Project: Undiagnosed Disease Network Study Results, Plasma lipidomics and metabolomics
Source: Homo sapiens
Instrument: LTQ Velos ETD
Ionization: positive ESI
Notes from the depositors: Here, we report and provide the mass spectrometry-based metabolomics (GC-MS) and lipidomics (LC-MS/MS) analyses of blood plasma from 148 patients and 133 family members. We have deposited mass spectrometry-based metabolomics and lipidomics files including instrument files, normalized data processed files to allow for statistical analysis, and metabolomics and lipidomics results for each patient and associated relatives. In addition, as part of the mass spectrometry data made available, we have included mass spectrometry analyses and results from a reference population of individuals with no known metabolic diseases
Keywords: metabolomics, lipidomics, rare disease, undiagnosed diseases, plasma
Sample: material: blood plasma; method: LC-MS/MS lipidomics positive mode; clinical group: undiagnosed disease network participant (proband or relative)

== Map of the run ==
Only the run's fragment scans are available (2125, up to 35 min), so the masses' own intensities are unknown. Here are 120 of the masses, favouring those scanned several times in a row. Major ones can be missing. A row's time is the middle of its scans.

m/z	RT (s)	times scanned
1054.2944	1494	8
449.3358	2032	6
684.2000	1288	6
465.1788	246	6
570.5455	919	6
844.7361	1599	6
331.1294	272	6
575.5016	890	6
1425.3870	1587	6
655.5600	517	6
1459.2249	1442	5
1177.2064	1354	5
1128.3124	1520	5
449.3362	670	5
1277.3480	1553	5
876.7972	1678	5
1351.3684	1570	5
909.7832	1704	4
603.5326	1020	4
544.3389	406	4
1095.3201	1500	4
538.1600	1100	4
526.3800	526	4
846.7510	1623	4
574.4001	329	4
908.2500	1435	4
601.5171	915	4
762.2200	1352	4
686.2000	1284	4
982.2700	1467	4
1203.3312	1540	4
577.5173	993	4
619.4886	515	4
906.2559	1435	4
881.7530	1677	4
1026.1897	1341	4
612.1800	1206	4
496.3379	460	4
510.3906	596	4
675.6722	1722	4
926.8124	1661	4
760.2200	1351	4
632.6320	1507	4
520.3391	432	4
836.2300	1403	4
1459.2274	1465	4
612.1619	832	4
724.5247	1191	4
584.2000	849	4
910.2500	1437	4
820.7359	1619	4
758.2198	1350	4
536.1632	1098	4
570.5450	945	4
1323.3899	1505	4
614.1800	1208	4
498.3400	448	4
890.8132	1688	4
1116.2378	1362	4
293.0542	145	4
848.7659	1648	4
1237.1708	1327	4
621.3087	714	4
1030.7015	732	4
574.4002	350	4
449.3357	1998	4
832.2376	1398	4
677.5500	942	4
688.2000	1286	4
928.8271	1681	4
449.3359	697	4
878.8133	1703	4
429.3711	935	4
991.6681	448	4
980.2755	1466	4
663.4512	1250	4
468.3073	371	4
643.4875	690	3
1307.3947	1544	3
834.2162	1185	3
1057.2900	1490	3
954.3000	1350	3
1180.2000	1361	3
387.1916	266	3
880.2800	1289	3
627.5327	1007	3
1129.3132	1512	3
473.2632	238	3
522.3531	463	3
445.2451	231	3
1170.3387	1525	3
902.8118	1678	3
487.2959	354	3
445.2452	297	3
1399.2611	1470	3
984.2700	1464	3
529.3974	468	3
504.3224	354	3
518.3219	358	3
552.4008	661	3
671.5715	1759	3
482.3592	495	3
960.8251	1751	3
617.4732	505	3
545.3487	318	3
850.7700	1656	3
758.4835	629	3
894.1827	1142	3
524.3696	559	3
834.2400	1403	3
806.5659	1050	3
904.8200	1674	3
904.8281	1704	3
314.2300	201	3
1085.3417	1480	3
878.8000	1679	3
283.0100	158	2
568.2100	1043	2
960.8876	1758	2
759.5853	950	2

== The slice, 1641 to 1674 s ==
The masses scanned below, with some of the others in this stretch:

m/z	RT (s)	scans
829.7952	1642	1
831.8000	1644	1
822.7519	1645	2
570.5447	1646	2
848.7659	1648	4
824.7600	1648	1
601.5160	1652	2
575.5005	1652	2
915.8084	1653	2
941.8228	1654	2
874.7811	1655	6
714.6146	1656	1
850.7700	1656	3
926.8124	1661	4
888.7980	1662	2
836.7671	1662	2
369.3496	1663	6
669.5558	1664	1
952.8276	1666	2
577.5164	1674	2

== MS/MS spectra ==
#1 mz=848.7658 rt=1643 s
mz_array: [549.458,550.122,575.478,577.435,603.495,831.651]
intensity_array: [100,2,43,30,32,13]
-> Best ion formula, uncertain: C53H102NO6+. Some main peaks are unassigned, so the spectrum may be mixed.

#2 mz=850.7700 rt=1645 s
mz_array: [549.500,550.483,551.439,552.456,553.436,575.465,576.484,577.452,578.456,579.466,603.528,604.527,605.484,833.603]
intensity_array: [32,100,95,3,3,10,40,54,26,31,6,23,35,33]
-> Best ion formula, uncertain: C53H102NO6+. The selected precursor is its M+2 isotope peak.

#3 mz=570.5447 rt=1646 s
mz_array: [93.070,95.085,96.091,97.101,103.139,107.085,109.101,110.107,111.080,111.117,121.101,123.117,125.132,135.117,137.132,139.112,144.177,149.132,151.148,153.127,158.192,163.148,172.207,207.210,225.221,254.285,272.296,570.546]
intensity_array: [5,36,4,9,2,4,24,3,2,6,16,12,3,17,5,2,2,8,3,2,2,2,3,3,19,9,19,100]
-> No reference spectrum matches. No formula scored well. Low-mass fragments fit 163.148 C12H19+, 151.148 C11H19+, 149.132 C11H17+, 139.112 C9H15O+, 137.132 C10H17+, 135.117 C10H15+, 125.132 C9H17+, 123.117 C9H15+, 121.101 C9H13+, 111.117 C8H15+, 111.080 C7H11O+, 109.101 C8H13+, 107.085 C8H11+, 97.101 C7H13+, 95.085 C7H11+, 93.070 C7H9+.

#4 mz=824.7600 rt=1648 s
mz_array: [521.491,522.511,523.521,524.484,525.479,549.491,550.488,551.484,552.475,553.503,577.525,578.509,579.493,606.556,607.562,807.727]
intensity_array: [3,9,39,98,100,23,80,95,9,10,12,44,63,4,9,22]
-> Best ion formula, uncertain: C51H100NO6+. The selected precursor is its M+2 isotope peak.

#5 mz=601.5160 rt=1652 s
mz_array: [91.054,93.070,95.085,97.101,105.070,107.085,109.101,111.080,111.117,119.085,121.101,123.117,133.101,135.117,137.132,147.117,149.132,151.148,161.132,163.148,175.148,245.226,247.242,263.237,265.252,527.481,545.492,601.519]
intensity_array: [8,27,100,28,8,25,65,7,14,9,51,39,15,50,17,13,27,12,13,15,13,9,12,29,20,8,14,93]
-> Best ion formula, uncertain: C39H69O4+. Estimated probability 0.85.
Peaks:
- 91.054 C7H7+
- 93.070 C7H9+
- 95.085 C7H11+
- 97.101 C7H13+
- 105.070 C8H9+
- 107.085 C8H11+
- 109.101 C8H13+
- 111.080 C7H11O+
- 111.117 C8H15+
- 119.085 C9H11+
- 121.101 C9H13+
- 123.117 C9H15+
- 133.101 C10H13+
- 135.117 C10H15+
- 137.132 C10H17+
- 147.117 C11H15+
- 149.132 C11H17+
- 151.148 C11H19+
- 161.132 C12H17+
- 163.148 C12H19+
- 175.148 C13H19+
- 245.226 C18H29+
- 247.242 C18H31+
- 263.237 C18H31O+
- 265.252 C18H33O+
- 527.481 C36H63O2+ (C3H6O2 lost)
- 545.492 C36H65O3+ (C3H4O lost)
- 601.519 precursor

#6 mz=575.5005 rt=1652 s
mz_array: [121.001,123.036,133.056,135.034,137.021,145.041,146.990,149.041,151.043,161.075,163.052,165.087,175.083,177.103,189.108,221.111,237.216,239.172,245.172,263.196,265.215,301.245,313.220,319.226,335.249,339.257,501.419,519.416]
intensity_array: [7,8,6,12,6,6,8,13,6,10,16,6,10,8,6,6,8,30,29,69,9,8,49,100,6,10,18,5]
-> Best ion formula, uncertain: C37H67O4+. Some main peaks are unassigned, so the spectrum may be mixed.

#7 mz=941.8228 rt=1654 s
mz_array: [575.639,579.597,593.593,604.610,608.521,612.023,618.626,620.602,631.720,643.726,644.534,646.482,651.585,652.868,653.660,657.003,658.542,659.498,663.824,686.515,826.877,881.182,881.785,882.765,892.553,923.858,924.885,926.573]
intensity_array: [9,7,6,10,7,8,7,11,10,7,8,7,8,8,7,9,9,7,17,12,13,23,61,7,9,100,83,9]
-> Ion formula C59H109N2O6+; adduct and structure open. This ion alone may not settle the call.

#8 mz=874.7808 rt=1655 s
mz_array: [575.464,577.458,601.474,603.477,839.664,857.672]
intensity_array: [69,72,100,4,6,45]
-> Ion formula C55H104NO6+; adduct and structure open. This scan alone may not settle the call. Some main peaks are unassigned, so the spectrum may be mixed.

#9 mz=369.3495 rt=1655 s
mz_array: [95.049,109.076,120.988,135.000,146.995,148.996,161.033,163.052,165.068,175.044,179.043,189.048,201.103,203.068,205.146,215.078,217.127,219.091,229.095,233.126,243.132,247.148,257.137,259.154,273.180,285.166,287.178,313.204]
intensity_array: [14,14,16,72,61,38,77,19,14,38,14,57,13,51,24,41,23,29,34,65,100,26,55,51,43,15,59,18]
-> Ion formula C27H45+; adduct and structure open. This scan alone may not settle the call. Some main peaks are unassigned, so the spectrum may be mixed.

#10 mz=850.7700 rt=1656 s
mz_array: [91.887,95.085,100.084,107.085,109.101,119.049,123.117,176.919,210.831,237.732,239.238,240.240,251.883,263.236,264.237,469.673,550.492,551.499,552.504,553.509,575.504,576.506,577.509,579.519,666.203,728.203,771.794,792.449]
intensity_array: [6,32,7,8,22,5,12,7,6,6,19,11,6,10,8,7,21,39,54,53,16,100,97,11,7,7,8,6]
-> Best ion formula, uncertain: C53H102NO6+. The selected precursor is its M+2 isotope peak.

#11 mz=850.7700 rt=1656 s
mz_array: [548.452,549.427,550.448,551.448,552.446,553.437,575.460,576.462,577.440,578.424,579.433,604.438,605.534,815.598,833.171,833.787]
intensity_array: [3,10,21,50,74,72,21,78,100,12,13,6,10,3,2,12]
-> Best ion formula, uncertain: C53H102NO6+. The selected precursor is its M+2 isotope peak.

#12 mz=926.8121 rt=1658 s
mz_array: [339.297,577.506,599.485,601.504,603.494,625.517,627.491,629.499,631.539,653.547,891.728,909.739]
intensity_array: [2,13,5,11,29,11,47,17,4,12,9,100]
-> Best ion formula, uncertain: C59H108NO6+. This scan alone may not settle the call.

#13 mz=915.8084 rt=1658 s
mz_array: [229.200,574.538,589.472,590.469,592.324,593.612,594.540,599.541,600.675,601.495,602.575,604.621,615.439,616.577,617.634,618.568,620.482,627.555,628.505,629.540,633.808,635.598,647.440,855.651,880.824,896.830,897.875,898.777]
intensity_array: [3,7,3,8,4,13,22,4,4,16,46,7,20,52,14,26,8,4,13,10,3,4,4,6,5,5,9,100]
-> Ion formula C57H107N2O6+; adduct and structure open. This ion alone may not settle the call. Estimated probability 0.94.
Peaks:
- 574.538 C34H72NO5+
- 599.541 C40H71O3+
- 601.495 C37H65N2O4+
- 602.575 C39H74N2O2+•
- 617.634 C41H81N2O+
- 618.568 C36H76NO6+
- 627.555 C38H75O6+
- 628.505 C40H68O5+•
- 629.540 C40H71NO4+•

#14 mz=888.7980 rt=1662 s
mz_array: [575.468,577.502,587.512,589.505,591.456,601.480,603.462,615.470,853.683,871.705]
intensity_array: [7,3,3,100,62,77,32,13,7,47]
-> Best ion formula, uncertain: C56H106NO6+. Some main peaks are unassigned, so the spectrum may be mixed.

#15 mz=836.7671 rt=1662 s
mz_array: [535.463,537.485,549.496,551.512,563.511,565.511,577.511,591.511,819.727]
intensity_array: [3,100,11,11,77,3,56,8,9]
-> Best ion formula, uncertain: C52H102NO6+. This scan alone may not settle the call.

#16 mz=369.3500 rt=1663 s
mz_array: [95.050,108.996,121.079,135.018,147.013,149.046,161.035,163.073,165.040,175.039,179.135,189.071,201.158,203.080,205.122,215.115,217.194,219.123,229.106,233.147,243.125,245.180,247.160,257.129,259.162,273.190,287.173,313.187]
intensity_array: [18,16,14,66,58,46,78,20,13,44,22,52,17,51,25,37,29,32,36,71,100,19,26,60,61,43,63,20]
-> Ion formula C27H45+; adduct and structure open. This scan alone may not settle the call. Some main peaks are unassigned, so the spectrum may be mixed.

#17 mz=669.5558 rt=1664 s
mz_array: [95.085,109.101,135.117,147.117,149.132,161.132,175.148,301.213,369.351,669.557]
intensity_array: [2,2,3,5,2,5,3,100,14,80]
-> Tentatively the lipid CE 18:3 (C45H74O2, [M+Na]+). Estimated probability 0.55.
Peaks:
- 147.117 C11H15+
- 161.132 C12H17+
- 301.213 C18H30NaO2+
- 369.351 C27H45+
- 669.557 precursor

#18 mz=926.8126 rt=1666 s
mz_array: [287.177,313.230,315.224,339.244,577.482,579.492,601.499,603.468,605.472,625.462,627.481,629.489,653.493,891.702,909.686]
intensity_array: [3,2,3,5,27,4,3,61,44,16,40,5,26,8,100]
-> Best ion formula, uncertain: C59H108NO6+.

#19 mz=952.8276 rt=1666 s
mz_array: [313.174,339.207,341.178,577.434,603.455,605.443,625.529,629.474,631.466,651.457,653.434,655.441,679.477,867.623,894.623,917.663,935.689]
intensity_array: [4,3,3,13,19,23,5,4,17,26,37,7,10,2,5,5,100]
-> Best ion formula, uncertain: C61H110NO6+. Some main peaks are unassigned, so the spectrum may be mixed.

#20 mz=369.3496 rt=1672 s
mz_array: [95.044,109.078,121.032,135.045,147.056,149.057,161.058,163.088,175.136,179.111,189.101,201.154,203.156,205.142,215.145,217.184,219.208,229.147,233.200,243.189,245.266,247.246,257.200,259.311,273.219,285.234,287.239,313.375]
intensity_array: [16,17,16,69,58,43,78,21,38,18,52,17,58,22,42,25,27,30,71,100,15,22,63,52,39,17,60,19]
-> Ion formula C27H45+; adduct and structure open. This scan alone may not settle the call. Some main peaks are unassigned, so the spectrum may be mixed.

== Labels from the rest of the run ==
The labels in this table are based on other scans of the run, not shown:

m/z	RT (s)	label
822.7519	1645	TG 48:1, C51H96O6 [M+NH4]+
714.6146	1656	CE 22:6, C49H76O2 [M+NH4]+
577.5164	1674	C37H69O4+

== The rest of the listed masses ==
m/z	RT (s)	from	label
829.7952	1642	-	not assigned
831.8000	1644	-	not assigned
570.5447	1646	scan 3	not assigned
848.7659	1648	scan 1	tentatively C53H102NO6+ (the spectrum may be mixed)
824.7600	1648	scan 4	perhaps an isotope peak of C51H100NO6+
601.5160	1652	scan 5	tentatively C39H69O4+
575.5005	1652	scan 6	tentatively C37H67O4+ (the spectrum may be mixed)
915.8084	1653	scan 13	probably C57H107N2O6+
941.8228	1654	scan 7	probably C59H109N2O6+
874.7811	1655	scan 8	probably C55H104NO6+ (the spectrum may be mixed)
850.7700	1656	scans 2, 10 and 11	perhaps an isotope peak of C53H102NO6+
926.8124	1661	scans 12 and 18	tentatively C59H108NO6+
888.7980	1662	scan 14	tentatively C56H106NO6+ (the spectrum may be mixed)
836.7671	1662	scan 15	tentatively C52H102NO6+
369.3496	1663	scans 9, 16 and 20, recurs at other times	probably C27H45+ (the spectrum may be mixed) (perhaps background, or a peak's tail)
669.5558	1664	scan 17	tentatively CE 18:3, C45H74O2 [M+Na]+
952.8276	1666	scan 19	tentatively C61H110NO6+ (the spectrum may be mixed)